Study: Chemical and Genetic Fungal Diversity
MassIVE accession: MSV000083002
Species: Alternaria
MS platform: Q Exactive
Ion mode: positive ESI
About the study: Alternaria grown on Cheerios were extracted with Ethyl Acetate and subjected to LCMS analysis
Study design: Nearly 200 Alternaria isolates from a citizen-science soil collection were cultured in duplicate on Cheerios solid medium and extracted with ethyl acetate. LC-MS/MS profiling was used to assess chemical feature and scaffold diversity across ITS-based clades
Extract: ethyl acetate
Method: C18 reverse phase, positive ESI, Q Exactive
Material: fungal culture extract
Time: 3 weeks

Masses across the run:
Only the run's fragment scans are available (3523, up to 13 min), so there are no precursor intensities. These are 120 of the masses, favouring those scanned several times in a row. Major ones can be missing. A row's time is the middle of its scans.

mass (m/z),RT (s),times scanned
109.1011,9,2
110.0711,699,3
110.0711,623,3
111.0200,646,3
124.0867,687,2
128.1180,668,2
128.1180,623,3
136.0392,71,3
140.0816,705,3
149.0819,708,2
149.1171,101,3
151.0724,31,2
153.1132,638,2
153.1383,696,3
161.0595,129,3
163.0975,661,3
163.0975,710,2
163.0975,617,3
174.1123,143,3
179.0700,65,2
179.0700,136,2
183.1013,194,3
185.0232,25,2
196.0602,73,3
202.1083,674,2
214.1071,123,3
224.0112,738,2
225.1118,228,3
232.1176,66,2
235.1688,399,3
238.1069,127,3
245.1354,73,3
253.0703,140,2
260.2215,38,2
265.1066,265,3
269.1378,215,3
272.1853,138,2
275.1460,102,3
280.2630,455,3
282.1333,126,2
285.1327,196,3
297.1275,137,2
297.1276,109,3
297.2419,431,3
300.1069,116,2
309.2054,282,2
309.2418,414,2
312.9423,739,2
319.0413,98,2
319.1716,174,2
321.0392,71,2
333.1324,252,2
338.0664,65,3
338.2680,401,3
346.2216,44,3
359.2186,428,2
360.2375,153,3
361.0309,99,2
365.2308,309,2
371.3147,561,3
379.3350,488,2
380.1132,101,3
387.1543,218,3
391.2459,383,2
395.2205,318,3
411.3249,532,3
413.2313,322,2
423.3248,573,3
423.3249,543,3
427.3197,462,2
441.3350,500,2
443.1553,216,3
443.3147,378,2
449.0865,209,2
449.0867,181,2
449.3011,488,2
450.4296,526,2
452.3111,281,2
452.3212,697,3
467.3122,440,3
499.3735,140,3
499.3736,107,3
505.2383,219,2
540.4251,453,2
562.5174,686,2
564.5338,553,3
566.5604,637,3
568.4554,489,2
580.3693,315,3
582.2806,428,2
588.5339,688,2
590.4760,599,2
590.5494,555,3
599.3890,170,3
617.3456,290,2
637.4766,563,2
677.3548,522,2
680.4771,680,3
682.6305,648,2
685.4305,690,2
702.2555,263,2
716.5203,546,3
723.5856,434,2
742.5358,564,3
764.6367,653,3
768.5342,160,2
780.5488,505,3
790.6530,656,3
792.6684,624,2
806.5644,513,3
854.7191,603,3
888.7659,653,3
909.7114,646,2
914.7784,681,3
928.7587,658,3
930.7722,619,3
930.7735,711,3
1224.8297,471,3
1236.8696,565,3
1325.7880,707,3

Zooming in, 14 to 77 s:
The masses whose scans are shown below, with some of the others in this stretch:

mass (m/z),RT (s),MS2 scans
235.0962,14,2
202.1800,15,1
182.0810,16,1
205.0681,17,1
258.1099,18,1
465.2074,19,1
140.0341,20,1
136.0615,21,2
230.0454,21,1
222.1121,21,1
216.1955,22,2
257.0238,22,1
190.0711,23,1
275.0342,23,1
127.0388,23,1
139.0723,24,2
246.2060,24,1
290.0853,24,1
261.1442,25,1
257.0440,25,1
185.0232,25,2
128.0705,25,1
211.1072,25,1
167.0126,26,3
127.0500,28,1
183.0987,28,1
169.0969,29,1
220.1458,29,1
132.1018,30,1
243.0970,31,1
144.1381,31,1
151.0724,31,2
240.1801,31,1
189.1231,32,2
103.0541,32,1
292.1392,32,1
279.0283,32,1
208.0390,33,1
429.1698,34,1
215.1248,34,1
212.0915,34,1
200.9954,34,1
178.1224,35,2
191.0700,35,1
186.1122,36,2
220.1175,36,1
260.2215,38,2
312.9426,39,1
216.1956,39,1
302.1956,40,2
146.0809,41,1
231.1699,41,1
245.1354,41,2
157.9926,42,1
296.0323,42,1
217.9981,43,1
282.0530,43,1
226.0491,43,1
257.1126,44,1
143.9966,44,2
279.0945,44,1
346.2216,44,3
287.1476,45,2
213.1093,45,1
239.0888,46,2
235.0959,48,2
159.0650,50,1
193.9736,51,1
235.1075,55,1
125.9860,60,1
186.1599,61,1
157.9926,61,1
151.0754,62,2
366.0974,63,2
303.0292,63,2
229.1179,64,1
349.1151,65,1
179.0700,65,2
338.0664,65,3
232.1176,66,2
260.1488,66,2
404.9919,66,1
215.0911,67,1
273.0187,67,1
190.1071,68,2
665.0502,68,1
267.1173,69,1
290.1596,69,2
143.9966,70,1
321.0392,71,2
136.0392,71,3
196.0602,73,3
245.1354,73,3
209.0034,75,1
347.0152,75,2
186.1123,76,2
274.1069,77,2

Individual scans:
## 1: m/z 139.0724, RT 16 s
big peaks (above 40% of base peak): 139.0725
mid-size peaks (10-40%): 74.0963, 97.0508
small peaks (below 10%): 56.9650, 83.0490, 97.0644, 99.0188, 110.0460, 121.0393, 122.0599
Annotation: Ion formula probably C4H7N6+. This spectrum alone may not be enough to confirm it.

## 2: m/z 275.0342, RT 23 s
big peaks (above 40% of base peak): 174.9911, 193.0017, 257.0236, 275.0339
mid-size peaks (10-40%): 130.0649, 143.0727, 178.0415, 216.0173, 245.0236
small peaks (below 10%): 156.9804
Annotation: Ion formula probably C11H13Cl2N2O2+.

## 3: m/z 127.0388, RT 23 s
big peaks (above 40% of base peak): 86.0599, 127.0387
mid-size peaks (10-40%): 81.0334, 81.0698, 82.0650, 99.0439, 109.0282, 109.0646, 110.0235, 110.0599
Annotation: Losses from the precursor: H2O to 109.0282, CO to 99.0439, CH2O2 to 81.0334. Fragments with one fitting formula: 109.0282 C6H5O2+, 99.0439 C5H7O2+, 81.0334 C5H5O+. No formula scored well. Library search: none.

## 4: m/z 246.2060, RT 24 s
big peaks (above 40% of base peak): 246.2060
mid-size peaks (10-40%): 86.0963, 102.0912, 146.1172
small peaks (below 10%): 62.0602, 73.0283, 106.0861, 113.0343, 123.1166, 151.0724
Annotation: Ion formula probably C13H28NO3+.
Annotated peaks: m/z 62.0602 C2H8NO+ loss of C11H20O2; m/z 73.0283 C3H5O2+ loss of C10H23NO; m/z 86.0963 C5H12N+ loss of C8H16O3; m/z 102.0912 C5H12NO+ loss of C8H16O2; m/z 106.0861 C4H12NO2+ loss of C9H16O; m/z 123.1166 C9H15+; m/z 146.1172 C7H16NO2+ loss of C6H12O; m/z 246.2060 C13H28NO3+ (precursor)
Candidates for C13H27NO3 [M+H]+, with the chance of each: 7% CC1(C)CC(O)CC(C)(C)N1CCOCCO (in silico); 4% CC(C)(O)CON1C(C)(C)CC(O)CC1(C)C; 89% something else

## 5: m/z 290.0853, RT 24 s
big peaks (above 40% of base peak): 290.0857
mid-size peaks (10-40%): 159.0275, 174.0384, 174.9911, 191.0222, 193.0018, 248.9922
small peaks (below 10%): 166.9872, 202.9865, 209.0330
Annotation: Ion formula probably C10H13N5NaO4+. This scan alone may not settle the call.

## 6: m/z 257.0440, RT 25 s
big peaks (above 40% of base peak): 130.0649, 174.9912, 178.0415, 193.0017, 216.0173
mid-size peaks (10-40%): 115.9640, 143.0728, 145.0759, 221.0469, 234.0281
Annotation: No formula scored well. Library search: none.

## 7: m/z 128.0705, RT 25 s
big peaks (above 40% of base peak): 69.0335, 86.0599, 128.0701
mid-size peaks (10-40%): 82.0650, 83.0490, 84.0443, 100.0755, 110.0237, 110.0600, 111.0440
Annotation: The ion is C6H10NO2+.
Annotated peaks: m/z 69.0335 C4H5O+ loss of C2H5NO; m/z 82.0650 C5H8N+ loss of CH2O2; m/z 83.0490 C5H7O+ loss of CH3NO; m/z 84.0443 C4H6NO+ loss of C2H4O; m/z 86.0599 C4H8NO+ loss of C2H2O; m/z 100.0755 C5H10NO+ loss of CO; m/z 110.0600 C6H8NO+ loss of H2O; m/z 111.0440 C6H7O2+ loss of NH3; m/z 128.0701 C6H10NO2+ (precursor)

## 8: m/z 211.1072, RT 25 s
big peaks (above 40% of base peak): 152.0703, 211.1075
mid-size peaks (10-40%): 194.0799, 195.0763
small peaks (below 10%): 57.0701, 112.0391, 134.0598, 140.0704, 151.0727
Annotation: The ion is C10H15N2O3+.
Annotated peaks: m/z 57.0701 C4H9+ loss of C6H6N2O3; m/z 112.0391 C5H6NO2+ loss of C5H9NO; m/z 134.0598 C8H8NO+ loss of C2H7NO2; m/z 140.0704 C7H10NO2+ loss of C3H5NO; m/z 152.0703 C8H10NO2+ loss of C2H5NO; m/z 194.0799 C10H12NO3+ loss of NH3; m/z 195.0763 C9H11N2O3+ loss of CH4; m/z 211.1075 C10H15N2O3+ (precursor)
Candidates for C10H14N2O3 [M+H]+, with the chance of each: 14% CC(=O)NCc1c(CO)cnc(C)c1O; 5% CC(=O)NCc1c(O)c(=O)cc(C)n1C; 81% something else

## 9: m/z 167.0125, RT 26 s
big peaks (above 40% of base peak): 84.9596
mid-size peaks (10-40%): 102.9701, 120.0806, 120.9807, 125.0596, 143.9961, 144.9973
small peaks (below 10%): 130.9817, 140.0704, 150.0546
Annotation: Likely inorganic or metal-containing ion. This scan alone may not settle the call.

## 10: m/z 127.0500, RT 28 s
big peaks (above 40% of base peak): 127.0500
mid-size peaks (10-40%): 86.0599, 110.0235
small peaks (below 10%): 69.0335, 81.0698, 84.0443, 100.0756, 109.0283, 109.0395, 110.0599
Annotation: Ion C5H7N2O2+, likely [M+H]+ of C5H6N2O2; structure open.

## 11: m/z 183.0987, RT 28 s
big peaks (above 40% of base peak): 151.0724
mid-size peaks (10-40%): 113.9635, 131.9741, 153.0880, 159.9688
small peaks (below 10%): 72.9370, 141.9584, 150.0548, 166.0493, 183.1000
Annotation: Ion formula probably C6H11N6O+. Possibly formed in the source.

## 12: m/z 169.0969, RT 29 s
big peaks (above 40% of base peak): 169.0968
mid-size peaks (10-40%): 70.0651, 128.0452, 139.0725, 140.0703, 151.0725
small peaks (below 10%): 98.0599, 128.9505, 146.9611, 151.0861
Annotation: Ion C8H13N2O2+, likely [M+H]+ of C8H12N2O2; structure open.
Annotated peaks: m/z 70.0651 C4H8N+ loss of C4H5NO2; m/z 98.0599 C5H8NO+ loss of C3H5NO; m/z 140.0703 C7H10NO2+ loss of CH3N; m/z 151.0861 C8H11N2O+ loss of H2O; m/z 169.0968 C8H13N2O2+ (precursor)
Candidates for C8H12N2O2 [M+H]+, with the chance of each: 15% Cyclo(-Ala-Pro), CC1N=C(O)C2CCCN2C1=O; 85% something else

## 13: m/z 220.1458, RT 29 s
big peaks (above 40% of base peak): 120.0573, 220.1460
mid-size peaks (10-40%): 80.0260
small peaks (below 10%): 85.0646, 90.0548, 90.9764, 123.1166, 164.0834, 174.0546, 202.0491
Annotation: Ion C11H23ClNO+, likely [M+H]+ of C11H22ClNO; structure open. Class: Piperidines.
Annotated peaks: m/z 80.0260 C2H7ClN+ loss of C9H16O; m/z 85.0646 C5H9O+ loss of C6H14ClN; m/z 120.0573 C5H11ClN+ loss of C6H12O; m/z 123.1166 C9H15+; m/z 164.0834 C7H15ClNO+ loss of C4H8; m/z 220.1460 C11H23ClNO+ (precursor)
Candidates for C11H22ClNO [M+H]+, with the chance of each: 18% CC1(C)CC(O)CC(C)(C)N1CCCl (in silico); 82% something else

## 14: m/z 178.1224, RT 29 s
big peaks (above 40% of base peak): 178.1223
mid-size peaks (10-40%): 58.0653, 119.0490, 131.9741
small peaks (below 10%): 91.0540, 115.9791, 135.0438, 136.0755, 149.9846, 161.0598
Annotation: The ion is C11H16NO+.
Annotated peaks: m/z 58.0653 C3H8N+ loss of C8H8O; m/z 91.0540 C7H7+ loss of C4H9NO; m/z 119.0490 C8H7O+ loss of C3H9N; m/z 136.0755 C8H10NO+ loss of C3H6; m/z 178.1223 C11H16NO+ (precursor)
Candidates for C11H16NO [M]+, with the chance of each: 18% (2-formylphenyl)methyl-trimethylazanium, C[N+](C)(C)Cc1ccccc1C=O; 5% trimethyl(phenacyl)azanium, C[N+](C)(C)CC(=O)c1ccccc1; 5% (3-formylphenyl)methyl-trimethylazanium, C[N+](C)(C)Cc1cccc(C=O)c1; 72% something else

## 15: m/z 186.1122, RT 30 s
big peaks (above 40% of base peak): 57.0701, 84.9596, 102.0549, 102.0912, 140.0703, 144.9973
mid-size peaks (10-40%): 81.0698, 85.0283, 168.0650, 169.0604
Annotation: Ion C9H16NO3+, likely [M+H]+ of C9H15NO3; structure open. This scan alone may not settle the call.
Annotated peaks: m/z 57.0701 C4H9+ loss of C5H7NO3; m/z 81.0698 C6H9+ loss of C3H7NO3; m/z 85.0283 C4H5O2+ loss of C5H11NO; m/z 102.0549 C4H8NO2+ loss of C5H8O; m/z 102.0912 C5H12NO+ loss of C4H4O2; m/z 140.0703 C7H10NO2+ loss of C2H6O

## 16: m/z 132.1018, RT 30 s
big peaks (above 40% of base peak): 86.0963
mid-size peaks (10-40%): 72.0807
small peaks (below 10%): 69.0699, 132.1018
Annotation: Tentatively Leucine, CC(C)CC(N)C(=O)O or a related isomer (C6H13NO2, [M+H]+).
Annotated peaks: m/z 69.0699 C5H9+ loss of CH5NO2; m/z 72.0807 C4H10N+ loss of C2H4O2; m/z 86.0963 C5H12N+ loss of CH2O2; m/z 132.1018 C6H14NO2+ (precursor)

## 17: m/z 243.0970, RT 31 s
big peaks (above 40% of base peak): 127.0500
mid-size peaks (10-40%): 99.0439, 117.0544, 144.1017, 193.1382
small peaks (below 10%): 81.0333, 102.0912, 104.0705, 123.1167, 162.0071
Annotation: Ion C10H15N2O5+, likely [M+H]+ of C10H14N2O5; structure open.
Annotated peaks: m/z 81.0333 C5H5O+ loss of C5H10N2O4; m/z 99.0439 C5H7O2+ loss of C5H8N2O3; m/z 102.0912 C5H12NO+ loss of C5H3NO4; m/z 104.0705 C4H10NO2+ loss of C6H5NO3; m/z 117.0544 C5H9O3+ loss of C5H6N2O2; m/z 123.1167 C9H15+ loss of CN2O5; m/z 127.0500 C5H7N2O2+ loss of C5H8O3; m/z 144.1017 C7H14NO2+ loss of C3HNO3
Candidates for C10H14N2O5 [M+H]+, with the chance of each: 14% Thymidine, Cc1cn(C2CC(O)C(CO)O2)c(=O)[nH]c1=O; 86% something else

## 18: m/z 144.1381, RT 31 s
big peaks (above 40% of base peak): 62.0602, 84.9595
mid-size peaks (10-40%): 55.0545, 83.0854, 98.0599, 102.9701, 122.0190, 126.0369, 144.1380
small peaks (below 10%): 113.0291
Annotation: Tentatively 2-(cyclohexylamino)ethanol, OCCNC1CCCCC1 (C8H17NO, [M+H]+). Class: Organonitrogen compounds.
Annotated peaks: m/z 55.0545 C4H7+ loss of C4H11NO; m/z 62.0602 C2H8NO+ loss of C6H10; m/z 83.0854 C6H11+ loss of C2H7NO; m/z 144.1380 C8H18NO+ (precursor)
Candidates for C8H17NO [M+H]+, with the chance of each: 55% 2-(cyclohexylamino)ethanol, OCCNC1CCCCC1; 45% something else

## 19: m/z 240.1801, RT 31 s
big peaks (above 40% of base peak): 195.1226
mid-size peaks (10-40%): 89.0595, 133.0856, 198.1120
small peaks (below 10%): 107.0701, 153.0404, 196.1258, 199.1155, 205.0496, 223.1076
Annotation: Ion C10H26NO5+, likely [M+NH4]+ of C10H22O5; structure open.
Annotated peaks: m/z 89.0595 C4H9O2+; m/z 107.0701 C4H11O3+ loss of C6H15NO2; m/z 195.1226 C8H19O5+ loss of C2H7N
Candidates for C10H22O5 [M+NH4]+, with the chance of each: 19% 3,6,9,12-Tetraoxatetradecan-1-ol, CCOCCOCCOCCOCCO; 81% something else

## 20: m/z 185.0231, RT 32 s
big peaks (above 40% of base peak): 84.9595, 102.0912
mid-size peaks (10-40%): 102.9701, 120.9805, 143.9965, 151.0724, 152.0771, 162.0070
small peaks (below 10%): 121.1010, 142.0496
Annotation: Probably not a sample metabolite as such: calcium adduct ion, CaC5H9N2O3+. This scan alone may not settle the call.

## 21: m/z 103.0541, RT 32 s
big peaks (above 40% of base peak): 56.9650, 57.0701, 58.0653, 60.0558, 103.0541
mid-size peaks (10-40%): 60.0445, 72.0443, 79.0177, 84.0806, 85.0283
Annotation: No formula scored well. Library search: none.

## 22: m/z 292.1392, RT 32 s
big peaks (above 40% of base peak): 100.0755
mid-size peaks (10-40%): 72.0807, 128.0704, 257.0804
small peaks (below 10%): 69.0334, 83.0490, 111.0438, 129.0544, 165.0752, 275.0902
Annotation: The ion is C12H22NO7+. Class: Carboxylic acids and derivatives.
Annotated peaks: m/z 69.0334 C4H5O+; m/z 72.0807 C4H10N+; m/z 83.0490 C5H7O+; m/z 100.0755 C5H10NO+ loss of C7H12O6; m/z 111.0438 C6H7O2+ loss of C6H15NO5; m/z 128.0704 C6H10NO2+ loss of C6H12O5; m/z 129.0544 C6H9O3+ loss of C6H13NO4; m/z 165.0752 C6H13O5+ loss of C6H9NO2

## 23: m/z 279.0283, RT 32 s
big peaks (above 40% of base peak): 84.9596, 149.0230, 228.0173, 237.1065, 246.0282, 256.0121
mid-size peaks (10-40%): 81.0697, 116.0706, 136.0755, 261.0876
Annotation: Fragments with one fitting formula: 116.0706 C5H10NO2+, 81.0697 C6H9+. No formula scored well. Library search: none.

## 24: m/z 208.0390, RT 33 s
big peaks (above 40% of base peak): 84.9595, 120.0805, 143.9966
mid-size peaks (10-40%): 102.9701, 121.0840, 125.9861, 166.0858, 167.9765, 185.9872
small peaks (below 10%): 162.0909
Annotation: No formula scored well. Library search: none.

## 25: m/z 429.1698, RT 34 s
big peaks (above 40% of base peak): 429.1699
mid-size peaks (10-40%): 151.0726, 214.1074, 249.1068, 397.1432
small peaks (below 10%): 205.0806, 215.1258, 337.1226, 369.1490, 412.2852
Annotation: Losses from the precursor: CH4O to 397.1432, C2H4O2 to 369.1490, C6H12O6 to 249.1068. No formula scored well. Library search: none.

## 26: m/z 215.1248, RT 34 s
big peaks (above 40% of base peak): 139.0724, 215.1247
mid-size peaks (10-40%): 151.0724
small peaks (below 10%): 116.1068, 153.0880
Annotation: Tentatively 2-N,4-N-bis(methoxymethyl)-1,3,5-triazine-2,4,6-triamine, COCNc1nc(N)nc(NCOC)n1 or a related isomer (C7H14N6O2, [M+H]+).

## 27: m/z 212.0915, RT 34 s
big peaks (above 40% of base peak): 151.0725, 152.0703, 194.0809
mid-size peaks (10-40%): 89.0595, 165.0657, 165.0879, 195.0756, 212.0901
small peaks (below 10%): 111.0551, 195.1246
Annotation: Ion formula probably C10H14NO4+.

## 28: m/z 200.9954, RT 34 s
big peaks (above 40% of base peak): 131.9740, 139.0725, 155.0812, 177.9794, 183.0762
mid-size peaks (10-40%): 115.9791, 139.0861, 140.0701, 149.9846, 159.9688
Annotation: Probably not a sample metabolite as such: iron adduct ion, FeC5H9N2O3+.

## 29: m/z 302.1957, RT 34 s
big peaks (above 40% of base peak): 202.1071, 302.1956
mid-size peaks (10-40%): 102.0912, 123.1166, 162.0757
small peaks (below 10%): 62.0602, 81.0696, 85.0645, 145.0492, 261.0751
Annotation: Tentatively CC1(C)CC(O)CC(C)(C)N1CCOC(=O)CCC(=O)O (C15H27NO5, [M+H]+).
Annotated peaks: m/z 62.0602 C2H8NO+; m/z 81.0696 C6H9+; m/z 85.0645 C5H9O+; m/z 102.0912 C5H12NO+; m/z 123.1166 C9H15+ loss of C6H13NO5; m/z 145.0492 C6H9O4+ loss of C9H19NO; m/z 162.0757 C6H12NO4+ loss of C9H16O; m/z 202.1071 C9H16NO4+ loss of C6H12O; m/z 302.1956 C15H28NO5+ (precursor)
Candidates for C15H27NO5 [M+H]+, with the chance of each: 58% CC1(C)CC(O)CC(C)(C)N1CCOC(=O)CCC(=O)O; 5% CC1(C)CC(OC(=O)CCC(=O)O)CC(C)(C)N1CCO; 37% something else

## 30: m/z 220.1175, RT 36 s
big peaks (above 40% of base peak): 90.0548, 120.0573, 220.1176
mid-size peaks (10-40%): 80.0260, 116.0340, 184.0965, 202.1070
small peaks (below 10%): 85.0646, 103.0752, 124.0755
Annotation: Level 3: C9H17NO5 | [M+H]+ | pantothenic acid or isomer | CC(C)(CO)C(O)C(=O)NCCC(=O)O.
Annotated peaks: m/z 85.0646 C5H9O+ loss of C4H9NO4; m/z 90.0548 C3H8NO2+ loss of C6H10O3; m/z 103.0752 C5H11O2+ loss of C4H7NO3; m/z 116.0340 C4H6NO3+ loss of C5H12O2; m/z 124.0755 C7H10NO+; m/z 184.0965 C9H14NO3+ loss of 2 H2O; m/z 202.1070 C9H16NO4+ loss of H2O; m/z 220.1176 C9H18NO5+ (precursor)

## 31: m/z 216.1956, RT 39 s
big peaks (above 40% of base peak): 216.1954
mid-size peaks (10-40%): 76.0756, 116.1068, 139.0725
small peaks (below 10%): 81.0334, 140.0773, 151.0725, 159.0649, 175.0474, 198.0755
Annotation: Ion C12H26NO2+, likely [M+H]+ of C12H25NO2; structure open.
Annotated peaks: m/z 76.0756 C3H10NO+ loss of C9H16O; m/z 81.0334 C5H5O+; m/z 116.1068 C6H14NO+ loss of C6H12O; m/z 216.1954 C12H26NO2+ (precursor)

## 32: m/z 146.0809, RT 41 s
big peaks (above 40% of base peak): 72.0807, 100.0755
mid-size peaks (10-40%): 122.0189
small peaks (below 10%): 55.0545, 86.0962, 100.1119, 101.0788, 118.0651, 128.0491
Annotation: Ion C6H12NO3+, likely [M+H]+ of C6H11NO3; structure open. Class: Carboxylic acids and derivatives.
Annotated peaks: m/z 55.0545 C4H7+ loss of C2H5NO3; m/z 72.0807 C4H10N+ loss of C2H2O3; m/z 100.0755 C5H10NO+ loss of CH2O2
Candidates for C6H11NO3 [M+H]+, with the chance of each: 48% 2-formamido-3-methylbutanoic acid, CC(C)C(NC=O)C(=O)O; 52% something else

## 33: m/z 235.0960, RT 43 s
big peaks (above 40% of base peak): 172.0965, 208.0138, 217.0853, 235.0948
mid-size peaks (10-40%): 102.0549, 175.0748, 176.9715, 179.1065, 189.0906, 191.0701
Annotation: Ion C13H15O4+, likely [M+H]+ of C13H14O4; structure open.
Annotated peaks: m/z 175.0748 C11H11O2+ loss of C2H4O2; m/z 179.1065 C11H15O2+ loss of C2O2; m/z 189.0906 C12H13O2+ loss of CH2O2; m/z 191.0701 C11H11O3+ loss of C2H4O; m/z 217.0853 C13H13O3+ loss of H2O; m/z 235.0948 C13H15O4+ (precursor)

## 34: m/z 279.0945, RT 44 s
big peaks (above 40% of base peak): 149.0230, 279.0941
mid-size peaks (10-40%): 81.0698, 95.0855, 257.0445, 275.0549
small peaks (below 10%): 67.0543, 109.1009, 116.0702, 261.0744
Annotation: The ion is C11H16N2NaO5+. This ion alone may not settle the call.
Annotated peaks: m/z 67.0543 C5H7+; m/z 81.0698 C6H9+ loss of C5H7N2NaO5; m/z 95.0855 C7H11+ loss of C4H5N2NaO5; m/z 109.1009 C8H13+ loss of C3H3N2NaO5; m/z 116.0702 C5H10NO2+ loss of C6H6NNaO3; m/z 149.0230 C8H5O3+; m/z 279.0941 C11H16N2NaO5+ (precursor)

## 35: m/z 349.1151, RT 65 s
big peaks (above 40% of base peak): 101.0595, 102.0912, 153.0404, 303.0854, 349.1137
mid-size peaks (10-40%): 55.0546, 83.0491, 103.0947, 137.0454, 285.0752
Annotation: Ion formula probably C18H18N2NaO4+. This ion alone may not settle the call.
Annotated peaks: m/z 55.0546 C4H7+; m/z 83.0491 C5H7O+; m/z 101.0595 C5H9O2+; m/z 102.0912 C5H12NO+; m/z 303.0854 C17H14NNaO3+•; m/z 349.1137 C18H18N2NaO4+ (precursor)

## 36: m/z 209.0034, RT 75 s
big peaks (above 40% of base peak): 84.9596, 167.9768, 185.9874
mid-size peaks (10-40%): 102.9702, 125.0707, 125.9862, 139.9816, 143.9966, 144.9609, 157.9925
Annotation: Likely inorganic or metal-containing ion.

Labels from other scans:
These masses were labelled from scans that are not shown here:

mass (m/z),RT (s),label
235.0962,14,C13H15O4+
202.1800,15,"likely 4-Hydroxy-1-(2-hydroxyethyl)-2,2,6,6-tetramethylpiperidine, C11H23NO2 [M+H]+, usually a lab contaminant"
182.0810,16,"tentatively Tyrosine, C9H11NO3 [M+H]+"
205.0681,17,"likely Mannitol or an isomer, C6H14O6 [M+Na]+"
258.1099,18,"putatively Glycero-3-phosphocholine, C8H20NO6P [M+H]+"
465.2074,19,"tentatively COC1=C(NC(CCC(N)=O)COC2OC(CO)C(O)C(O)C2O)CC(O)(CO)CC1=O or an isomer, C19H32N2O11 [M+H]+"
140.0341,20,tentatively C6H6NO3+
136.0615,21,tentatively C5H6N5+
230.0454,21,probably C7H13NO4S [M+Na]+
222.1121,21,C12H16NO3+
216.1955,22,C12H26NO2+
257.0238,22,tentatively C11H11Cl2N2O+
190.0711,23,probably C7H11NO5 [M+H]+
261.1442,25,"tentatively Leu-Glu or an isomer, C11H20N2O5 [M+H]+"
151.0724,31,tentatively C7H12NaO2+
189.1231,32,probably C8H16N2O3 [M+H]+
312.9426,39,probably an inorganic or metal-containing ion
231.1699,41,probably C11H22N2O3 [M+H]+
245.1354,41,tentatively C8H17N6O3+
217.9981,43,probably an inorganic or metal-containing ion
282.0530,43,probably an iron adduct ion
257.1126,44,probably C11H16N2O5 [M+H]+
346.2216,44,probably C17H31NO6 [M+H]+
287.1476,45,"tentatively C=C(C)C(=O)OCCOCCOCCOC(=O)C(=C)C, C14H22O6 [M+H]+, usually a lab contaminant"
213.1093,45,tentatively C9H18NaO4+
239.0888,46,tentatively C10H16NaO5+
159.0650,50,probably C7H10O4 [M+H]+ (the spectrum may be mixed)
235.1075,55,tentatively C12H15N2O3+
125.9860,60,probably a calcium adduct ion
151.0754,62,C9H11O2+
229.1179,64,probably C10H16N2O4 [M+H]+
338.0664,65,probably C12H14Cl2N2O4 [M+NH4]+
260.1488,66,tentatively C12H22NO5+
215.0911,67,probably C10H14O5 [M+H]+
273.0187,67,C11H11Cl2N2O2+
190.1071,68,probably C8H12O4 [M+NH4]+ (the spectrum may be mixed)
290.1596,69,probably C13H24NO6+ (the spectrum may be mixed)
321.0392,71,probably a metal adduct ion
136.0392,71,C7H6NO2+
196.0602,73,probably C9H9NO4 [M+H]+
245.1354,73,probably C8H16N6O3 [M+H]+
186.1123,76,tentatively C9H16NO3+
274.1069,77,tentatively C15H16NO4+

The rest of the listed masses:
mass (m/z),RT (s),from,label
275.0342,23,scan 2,tentatively C11H13Cl2N2O2+
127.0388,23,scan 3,unknown
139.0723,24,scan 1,tentatively C4H7N6+
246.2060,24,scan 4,tentatively C13H28NO3+
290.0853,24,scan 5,tentatively C10H13N5NaO4+
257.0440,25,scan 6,unknown
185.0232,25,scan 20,probably a calcium adduct ion
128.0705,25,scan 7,C6H10NO2+
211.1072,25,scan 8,C10H15N2O3+
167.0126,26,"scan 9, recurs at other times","probably an inorganic or metal-containing ion (perhaps background, or a peak's tail)"
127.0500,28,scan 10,probably C5H6N2O2 [M+H]+
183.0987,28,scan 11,tentatively C6H11N6O+
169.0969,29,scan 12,probably C8H12N2O2 [M+H]+
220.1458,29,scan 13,probably C11H22ClNO [M+H]+
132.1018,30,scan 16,"tentatively Leucine or an isomer, C6H13NO2 [M+H]+"
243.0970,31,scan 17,probably C10H14N2O5 [M+H]+
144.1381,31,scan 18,"tentatively 2-(cyclohexylamino)ethanol, C8H17NO [M+H]+, usually a lab contaminant"
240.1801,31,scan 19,probably C10H22O5 [M+NH4]+
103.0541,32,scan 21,unknown
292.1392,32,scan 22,C12H22NO7+
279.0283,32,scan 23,unknown
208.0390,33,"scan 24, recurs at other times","unknown (perhaps background, or a peak's tail)"
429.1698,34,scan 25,unknown
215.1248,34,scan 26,"tentatively 2-N,4-N-bis(methoxymethyl)-1,3,5-triazine-2,4,6-triamine or an isomer, C7H14N6O2 [M+H]+, usually a lab contaminant"
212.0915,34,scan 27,tentatively C10H14NO4+
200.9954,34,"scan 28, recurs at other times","probably an iron adduct ion (perhaps background, or a peak's tail)"
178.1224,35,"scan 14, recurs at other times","C11H16NO+ (perhaps background, or a peak's tail)"
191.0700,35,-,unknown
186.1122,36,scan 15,probably C9H15NO3 [M+H]+
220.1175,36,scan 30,"tentatively pantothenic acid or an isomer, C9H17NO5 [M+H]+"
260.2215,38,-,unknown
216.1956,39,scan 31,probably C12H25NO2 [M+H]+
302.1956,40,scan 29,"tentatively CC1(C)CC(O)CC(C)(C)N1CCOC(=O)CCC(=O)O, C15H27NO5 [M+H]+, usually a lab contaminant"
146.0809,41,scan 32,probably C6H11NO3 [M+H]+
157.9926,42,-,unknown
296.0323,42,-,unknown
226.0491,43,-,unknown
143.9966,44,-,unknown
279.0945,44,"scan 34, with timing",probably [M+Na]+ of the molecule that gives 257.1126 (C11H16N2O5)
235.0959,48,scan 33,probably C13H14O4 [M+H]+
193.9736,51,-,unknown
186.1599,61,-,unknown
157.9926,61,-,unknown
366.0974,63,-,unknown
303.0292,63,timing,probably [M+H-H2O]+ of the molecule that gives 338.0664 (C12H14Cl2N2O4)
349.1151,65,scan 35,tentatively C18H18N2NaO4+
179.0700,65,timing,probably [M+H-2H2O]+ of the molecule that gives 215.0911 (C10H14O5)
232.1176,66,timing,probably [M+NH4]+ of the molecule that gives 215.0911 (C10H14O5)
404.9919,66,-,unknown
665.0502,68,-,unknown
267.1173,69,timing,probably [M+Na]+ of the molecule that gives 245.1354 (C8H16N6O3)
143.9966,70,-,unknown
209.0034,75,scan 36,probably an inorganic or metal-containing ion
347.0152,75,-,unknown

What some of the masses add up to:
- At 44 s, 2 masses probably come from one molecule, C11H16N2O5: 257.1126 [M+H]+ and 279.0945 [M+Na]+.
- At 65 s, 2 masses probably come from one molecule, C12H14Cl2N2O4: 338.0664 [M+NH4]+ and 303.0292 [M+H-H2O]+.
- At 67 s, 3 masses probably come from one molecule, C10H14O5: 215.0911 [M+H]+, 232.1176 [M+NH4]+ and 179.0700 [M+H-2H2O]+.
- At 73 s, 2 masses probably come from one molecule, C8H16N6O3: 245.1354 [M+H]+ and 267.1173 [M+Na]+.